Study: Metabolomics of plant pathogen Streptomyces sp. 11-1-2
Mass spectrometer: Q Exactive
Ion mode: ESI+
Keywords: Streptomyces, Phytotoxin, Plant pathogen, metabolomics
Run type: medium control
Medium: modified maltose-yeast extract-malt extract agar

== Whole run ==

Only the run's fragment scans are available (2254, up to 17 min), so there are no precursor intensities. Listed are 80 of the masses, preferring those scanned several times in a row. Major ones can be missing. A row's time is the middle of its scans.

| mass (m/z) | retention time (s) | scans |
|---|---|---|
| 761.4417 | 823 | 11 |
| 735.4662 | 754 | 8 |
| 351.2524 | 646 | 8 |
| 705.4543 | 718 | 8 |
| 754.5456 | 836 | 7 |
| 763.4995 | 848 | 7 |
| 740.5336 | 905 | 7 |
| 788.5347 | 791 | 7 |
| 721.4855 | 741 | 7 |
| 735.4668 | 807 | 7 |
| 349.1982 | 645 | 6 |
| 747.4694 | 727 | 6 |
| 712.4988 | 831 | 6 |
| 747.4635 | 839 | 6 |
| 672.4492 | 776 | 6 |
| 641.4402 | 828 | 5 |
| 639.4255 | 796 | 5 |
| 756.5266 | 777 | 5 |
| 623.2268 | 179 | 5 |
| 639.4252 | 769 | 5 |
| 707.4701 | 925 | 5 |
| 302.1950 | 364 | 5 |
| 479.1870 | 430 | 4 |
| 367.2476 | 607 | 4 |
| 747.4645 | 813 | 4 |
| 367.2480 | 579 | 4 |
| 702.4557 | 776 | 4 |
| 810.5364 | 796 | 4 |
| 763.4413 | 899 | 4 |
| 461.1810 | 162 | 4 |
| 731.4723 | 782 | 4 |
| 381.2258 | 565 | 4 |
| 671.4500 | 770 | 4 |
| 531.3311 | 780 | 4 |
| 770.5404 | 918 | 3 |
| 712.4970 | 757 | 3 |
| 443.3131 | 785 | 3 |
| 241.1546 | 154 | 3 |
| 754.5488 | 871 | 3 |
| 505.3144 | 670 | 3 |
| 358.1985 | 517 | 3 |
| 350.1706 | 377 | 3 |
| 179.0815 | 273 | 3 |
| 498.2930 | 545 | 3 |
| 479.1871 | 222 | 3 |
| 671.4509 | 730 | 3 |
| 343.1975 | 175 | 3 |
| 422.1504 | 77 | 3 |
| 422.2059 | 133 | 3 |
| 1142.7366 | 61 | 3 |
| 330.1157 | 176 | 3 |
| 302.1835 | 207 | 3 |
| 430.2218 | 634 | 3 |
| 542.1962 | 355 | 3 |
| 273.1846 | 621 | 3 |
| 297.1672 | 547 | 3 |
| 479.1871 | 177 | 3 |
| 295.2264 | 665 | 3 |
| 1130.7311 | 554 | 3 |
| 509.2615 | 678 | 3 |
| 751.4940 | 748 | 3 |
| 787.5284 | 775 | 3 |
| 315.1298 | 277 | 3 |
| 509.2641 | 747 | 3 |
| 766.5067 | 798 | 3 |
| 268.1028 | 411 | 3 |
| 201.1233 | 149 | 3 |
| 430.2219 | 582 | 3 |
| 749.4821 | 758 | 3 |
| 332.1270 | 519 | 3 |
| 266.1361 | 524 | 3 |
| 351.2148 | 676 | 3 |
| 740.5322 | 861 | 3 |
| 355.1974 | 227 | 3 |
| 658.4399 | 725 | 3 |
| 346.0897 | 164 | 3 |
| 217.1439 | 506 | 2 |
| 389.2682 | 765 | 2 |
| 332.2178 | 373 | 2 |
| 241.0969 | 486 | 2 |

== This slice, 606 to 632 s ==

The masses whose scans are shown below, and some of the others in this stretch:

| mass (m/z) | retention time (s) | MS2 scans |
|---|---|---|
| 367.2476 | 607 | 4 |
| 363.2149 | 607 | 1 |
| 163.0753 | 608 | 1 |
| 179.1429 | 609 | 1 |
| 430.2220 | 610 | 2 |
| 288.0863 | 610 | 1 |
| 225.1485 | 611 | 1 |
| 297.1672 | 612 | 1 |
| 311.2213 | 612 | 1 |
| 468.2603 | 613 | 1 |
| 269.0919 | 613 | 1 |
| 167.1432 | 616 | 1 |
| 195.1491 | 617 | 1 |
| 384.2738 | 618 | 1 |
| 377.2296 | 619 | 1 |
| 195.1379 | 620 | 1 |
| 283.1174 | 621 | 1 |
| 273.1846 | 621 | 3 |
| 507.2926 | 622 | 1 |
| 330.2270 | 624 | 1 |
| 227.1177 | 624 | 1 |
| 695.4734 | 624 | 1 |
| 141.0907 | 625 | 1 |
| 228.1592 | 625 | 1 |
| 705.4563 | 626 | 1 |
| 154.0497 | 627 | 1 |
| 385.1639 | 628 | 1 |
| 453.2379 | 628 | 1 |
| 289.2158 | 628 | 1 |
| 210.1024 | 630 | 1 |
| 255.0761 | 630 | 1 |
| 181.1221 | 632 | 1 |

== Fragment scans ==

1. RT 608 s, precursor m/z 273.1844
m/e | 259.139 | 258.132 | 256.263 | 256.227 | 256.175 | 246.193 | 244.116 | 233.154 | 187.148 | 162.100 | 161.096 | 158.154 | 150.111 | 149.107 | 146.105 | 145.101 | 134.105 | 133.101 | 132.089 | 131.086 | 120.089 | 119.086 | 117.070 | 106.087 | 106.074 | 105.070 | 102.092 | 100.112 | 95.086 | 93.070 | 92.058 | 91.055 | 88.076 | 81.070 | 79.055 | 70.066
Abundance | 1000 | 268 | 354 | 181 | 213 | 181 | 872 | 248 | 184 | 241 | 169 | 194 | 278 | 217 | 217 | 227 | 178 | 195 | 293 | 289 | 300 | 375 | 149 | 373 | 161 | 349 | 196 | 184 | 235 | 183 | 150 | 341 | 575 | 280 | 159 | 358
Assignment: Small ions: 131.086 C10H11+, 119.086 C9H11+, 105.070 C8H9+, 91.055 C7H7+, 81.070 C6H9+. Possible markers: 91.055 (benzyl or tropylium).

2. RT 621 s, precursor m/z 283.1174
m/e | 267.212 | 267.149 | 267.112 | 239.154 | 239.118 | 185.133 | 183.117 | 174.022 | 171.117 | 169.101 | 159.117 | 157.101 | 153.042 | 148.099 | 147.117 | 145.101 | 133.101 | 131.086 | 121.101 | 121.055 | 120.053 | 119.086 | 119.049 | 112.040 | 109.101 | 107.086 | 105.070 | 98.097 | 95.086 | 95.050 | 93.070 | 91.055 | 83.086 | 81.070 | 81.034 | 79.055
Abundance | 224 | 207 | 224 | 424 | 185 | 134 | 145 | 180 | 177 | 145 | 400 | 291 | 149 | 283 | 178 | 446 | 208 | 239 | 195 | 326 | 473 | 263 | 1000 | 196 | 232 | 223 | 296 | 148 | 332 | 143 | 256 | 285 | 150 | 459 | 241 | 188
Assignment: Precursor loses C6H8O6 to 107.086. Fragment formulas: 159.117 C12H15+, 145.101 C11H13+, 119.049 C8H7O+, 81.070 C6H9+. C14H19O6+; most likely C14H18O6 as [M+H]+. No structure assigned. (p = 0.84)

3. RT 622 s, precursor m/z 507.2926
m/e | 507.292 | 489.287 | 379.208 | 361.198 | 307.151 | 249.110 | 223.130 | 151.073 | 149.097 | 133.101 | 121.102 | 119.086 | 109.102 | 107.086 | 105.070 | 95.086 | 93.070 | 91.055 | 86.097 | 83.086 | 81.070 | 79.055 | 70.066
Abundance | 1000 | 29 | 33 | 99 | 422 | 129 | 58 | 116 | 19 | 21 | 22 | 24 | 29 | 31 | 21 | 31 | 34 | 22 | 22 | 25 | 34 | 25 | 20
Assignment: Small ions: 109.102 C8H13+, 107.086 C8H11+, 95.086 C7H11+, 93.070 C7H9+, 81.070 C6H9+. Tentative formulas, best first: C26H44NaO8+, score 0.31.

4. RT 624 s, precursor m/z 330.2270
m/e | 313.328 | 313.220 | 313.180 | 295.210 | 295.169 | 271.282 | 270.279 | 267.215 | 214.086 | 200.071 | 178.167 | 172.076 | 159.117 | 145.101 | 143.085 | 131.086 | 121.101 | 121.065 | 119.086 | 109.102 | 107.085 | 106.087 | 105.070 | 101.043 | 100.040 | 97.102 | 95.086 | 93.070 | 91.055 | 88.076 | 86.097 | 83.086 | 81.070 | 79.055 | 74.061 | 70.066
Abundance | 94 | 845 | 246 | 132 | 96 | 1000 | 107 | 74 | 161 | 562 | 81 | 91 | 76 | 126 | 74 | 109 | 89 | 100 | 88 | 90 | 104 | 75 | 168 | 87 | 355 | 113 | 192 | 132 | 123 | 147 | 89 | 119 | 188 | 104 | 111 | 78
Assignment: Small ions: 105.070 C8H9+, 100.040 C4H6NO2+, 95.086 C7H11+, 88.076 C4H10NO+, 81.070 C6H9+.

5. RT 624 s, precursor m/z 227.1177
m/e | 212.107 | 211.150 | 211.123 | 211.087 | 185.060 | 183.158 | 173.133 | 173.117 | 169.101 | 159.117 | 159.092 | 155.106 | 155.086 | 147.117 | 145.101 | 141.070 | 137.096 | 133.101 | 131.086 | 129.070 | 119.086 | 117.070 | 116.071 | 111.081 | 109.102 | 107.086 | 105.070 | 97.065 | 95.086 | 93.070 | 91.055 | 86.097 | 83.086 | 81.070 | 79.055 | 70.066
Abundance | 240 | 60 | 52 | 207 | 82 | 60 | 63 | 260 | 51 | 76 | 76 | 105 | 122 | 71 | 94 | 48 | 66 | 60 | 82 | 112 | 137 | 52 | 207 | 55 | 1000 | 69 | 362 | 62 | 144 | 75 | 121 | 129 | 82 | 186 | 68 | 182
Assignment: Tentative formulas, best first: C14H15N2O+, score 0.58. The first would be C14H14N2O as [M+H]+. If C14H15N2O+: fragment formulas: 211.087 C13H11N2O+, 105.070 C8H9+, 81.070 C6H9+, 70.066 C4H8N+.

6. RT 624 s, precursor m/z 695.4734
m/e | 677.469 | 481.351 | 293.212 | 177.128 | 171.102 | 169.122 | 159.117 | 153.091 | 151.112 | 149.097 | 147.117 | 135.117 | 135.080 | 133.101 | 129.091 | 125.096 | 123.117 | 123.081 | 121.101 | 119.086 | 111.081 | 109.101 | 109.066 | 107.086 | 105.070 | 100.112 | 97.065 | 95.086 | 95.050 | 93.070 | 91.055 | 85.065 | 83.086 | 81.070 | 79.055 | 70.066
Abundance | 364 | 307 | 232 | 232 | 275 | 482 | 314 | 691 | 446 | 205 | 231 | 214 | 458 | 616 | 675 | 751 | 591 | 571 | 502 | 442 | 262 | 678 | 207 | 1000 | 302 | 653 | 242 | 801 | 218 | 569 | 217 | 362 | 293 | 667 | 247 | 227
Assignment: Small ions: 129.091 C7H13O2+, 125.096 C8H13O+, 109.101 C8H13+, 107.086 C8H11+, 95.086 C7H11+.

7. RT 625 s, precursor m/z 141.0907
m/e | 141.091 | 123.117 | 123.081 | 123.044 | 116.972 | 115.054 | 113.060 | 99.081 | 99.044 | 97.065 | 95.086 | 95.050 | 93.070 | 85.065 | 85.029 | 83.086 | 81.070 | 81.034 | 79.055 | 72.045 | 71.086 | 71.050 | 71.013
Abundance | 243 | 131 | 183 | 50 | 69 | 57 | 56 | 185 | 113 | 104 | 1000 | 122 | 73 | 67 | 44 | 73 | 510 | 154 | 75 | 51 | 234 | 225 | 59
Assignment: Assigned ions: 95.086 C7H11+, 81.070 C6H9+, 71.086 C5H11+, 71.050 C4H7O+. Ion formula C8H13O2+; adduct and structure open. (p = 1.00)

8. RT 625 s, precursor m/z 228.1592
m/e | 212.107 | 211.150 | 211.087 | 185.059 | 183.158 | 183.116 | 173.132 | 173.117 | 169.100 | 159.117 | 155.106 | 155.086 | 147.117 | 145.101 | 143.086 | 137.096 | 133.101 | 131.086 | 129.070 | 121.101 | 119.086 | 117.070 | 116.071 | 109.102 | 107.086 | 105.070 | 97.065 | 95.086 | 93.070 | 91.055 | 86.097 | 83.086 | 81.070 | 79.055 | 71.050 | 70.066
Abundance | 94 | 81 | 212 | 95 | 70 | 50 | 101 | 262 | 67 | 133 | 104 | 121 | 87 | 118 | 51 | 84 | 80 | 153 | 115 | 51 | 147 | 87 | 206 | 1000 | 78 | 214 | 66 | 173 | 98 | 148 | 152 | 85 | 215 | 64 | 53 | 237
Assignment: Fragment formulas: 173.117 C9H17O3+, 109.102 C8H13+, 70.066 C4H8N+. Best ion formula, uncertain: C12H22NO3+. (p = 0.59)

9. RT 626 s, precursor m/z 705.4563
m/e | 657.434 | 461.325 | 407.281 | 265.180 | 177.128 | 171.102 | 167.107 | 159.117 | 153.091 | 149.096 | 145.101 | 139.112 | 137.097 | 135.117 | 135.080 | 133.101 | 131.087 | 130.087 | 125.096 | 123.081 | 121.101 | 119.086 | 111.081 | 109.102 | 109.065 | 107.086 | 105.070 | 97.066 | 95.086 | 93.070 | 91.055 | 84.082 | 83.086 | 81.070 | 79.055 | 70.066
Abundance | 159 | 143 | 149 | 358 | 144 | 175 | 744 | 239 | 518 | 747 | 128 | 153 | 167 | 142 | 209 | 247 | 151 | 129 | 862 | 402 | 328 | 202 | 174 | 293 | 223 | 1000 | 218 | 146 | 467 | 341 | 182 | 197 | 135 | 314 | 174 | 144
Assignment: Small ions: 149.096 C10H13O+, 125.096 C8H13O+, 123.081 C8H11O+, 107.086 C8H11+, 95.086 C7H11+.

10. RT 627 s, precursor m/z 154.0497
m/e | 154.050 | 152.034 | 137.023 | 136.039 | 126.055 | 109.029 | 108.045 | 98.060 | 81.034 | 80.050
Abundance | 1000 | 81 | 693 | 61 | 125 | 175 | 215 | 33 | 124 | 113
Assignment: Fragment formulas: 137.023 C7H5O3+, 108.045 C6H6NO+. Ion formula C7H8NO3+; adduct and structure open. (p = 1.00)

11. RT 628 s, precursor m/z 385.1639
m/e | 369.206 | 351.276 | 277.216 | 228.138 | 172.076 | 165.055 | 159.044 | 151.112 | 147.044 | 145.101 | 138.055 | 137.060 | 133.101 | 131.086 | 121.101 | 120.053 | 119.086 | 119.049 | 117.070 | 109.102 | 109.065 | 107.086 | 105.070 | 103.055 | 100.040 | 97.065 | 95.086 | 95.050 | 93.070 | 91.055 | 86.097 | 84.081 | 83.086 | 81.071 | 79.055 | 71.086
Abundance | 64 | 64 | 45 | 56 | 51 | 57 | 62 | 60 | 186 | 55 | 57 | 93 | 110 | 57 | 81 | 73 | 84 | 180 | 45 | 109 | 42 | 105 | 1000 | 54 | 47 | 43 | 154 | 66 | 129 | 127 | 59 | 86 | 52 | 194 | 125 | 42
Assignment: Tentative formulas, best first: C22H25O6+, score 0.59. If C22H25O6+: fragment formulas: 147.044 C9H7O2+, 105.070 C8H9+, 81.071 C6H9+.

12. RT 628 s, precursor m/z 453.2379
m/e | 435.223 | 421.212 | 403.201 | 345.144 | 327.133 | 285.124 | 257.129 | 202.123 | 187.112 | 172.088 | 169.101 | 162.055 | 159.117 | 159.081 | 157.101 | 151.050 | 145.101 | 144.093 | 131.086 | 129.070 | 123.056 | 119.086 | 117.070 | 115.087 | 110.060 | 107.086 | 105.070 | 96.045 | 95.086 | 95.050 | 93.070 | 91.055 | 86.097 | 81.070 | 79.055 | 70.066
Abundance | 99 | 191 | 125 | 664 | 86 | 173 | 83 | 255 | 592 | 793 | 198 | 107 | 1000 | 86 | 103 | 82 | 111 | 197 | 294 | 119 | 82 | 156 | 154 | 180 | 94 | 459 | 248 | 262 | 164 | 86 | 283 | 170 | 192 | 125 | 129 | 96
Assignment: Fragment formulas: 345.144 C18H21N2O5+, 159.117 C12H15+. Ion formula C26H33N2O5+; adduct and structure open. (p = 0.92)

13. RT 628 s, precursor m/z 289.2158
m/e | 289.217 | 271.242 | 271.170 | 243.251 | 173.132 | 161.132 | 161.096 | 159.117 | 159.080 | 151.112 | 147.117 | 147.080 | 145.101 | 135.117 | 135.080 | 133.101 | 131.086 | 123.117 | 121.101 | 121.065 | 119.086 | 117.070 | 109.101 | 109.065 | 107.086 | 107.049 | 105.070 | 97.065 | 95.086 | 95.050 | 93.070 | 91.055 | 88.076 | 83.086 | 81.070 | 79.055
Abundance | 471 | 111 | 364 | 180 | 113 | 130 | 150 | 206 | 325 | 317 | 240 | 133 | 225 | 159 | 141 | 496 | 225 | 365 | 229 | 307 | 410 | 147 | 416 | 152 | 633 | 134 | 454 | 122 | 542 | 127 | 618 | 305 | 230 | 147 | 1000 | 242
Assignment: Peaks explained: 133.101 C10H13+, 107.086 C8H11+, 105.070 C8H9+, 95.086 C7H11+, 93.070 C7H9+, 81.070 C6H9+. Ion formula C19H29O2+; adduct and structure open. (p = 1.00)

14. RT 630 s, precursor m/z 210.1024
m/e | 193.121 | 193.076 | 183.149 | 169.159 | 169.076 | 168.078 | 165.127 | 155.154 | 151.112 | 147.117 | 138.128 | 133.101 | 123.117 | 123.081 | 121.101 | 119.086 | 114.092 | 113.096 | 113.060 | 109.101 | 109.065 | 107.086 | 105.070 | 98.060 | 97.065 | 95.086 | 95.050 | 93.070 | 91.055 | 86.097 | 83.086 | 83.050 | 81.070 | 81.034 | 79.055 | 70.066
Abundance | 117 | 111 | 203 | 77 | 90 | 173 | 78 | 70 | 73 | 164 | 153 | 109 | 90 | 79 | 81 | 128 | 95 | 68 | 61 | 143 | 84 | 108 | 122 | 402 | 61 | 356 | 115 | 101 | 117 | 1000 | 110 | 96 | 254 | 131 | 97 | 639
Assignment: Precursor loses NH3 to 193.076. Small ions: 147.117 C11H15+, 105.070 C8H9+, 91.055 C7H7+, 86.097 C5H12N+, 81.070 C6H9+. Possible markers: 86.097 (leucine or isoleucine immonium).

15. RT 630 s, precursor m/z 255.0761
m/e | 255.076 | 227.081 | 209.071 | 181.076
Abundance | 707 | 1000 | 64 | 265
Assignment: Fragment formulas: 227.081 C13H11N2O2+, 209.071 C13H9N2O+, 181.076 C12H9N2+. C14H11N2O3+; most likely C14H10N2O3 as [M+H]+. No structure assigned. (p = 1.00).
Chance of each structure for C14H10N2O3 [M+H]+: 15% 9H-Pyrido(3,4-b)indole-3-carboxylic acid, 1-acetyl-, CC(=O)c1nc(C(=O)O)cc2c1[nH]c1ccccc12; 5% O=C(O)c1cc2c([nH]c3ccccc32)c(C=CO)n1 (in silico); 3% 5-methyl-4-oxo-1H-1,10-phenanthroline-2-carboxylic acid, Cc1cc2cccnc2c2[nH]c(C(=O)O)cc(=O)c12; 77% not listed

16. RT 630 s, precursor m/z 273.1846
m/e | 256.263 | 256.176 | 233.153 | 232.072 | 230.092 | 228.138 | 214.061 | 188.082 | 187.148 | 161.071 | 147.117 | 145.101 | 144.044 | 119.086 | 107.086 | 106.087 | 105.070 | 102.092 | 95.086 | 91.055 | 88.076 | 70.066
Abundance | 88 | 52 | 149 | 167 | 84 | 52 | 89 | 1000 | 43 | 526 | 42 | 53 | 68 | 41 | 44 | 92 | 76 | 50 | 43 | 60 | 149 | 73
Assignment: Ion formula C18H25O2+; adduct and structure open. This scan alone may not settle the call.

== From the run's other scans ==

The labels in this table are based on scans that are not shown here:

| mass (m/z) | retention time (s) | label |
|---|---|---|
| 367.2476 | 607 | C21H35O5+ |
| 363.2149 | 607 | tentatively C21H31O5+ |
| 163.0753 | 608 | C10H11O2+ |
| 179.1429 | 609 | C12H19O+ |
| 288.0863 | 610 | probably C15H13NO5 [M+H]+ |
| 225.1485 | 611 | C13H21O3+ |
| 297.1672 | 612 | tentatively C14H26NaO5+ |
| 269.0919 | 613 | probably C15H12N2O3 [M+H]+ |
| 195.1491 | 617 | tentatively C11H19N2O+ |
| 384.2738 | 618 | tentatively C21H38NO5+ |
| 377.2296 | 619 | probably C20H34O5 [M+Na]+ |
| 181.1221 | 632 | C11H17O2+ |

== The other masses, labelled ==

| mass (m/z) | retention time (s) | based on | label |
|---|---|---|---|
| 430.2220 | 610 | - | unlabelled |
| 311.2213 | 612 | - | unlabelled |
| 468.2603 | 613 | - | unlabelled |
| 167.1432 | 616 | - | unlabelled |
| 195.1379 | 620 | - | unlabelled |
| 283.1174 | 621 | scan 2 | probably C14H18O6 [M+H]+ |
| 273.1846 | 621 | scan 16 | probably C18H25O2+ |
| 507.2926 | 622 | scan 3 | unlabelled |
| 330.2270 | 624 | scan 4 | unlabelled |
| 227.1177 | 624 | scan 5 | unlabelled |
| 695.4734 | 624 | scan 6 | unlabelled |
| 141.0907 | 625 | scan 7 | C8H13O2+ |
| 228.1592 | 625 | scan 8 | tentatively C12H22NO3+ |
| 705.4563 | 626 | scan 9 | unlabelled |
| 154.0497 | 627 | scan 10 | C7H8NO3+ |
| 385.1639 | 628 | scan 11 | unlabelled |
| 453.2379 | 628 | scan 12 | C26H33N2O5+ |
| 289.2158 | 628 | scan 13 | C19H29O2+ |
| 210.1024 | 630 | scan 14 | unlabelled |
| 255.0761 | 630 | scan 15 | probably C14H10N2O3 [M+H]+ |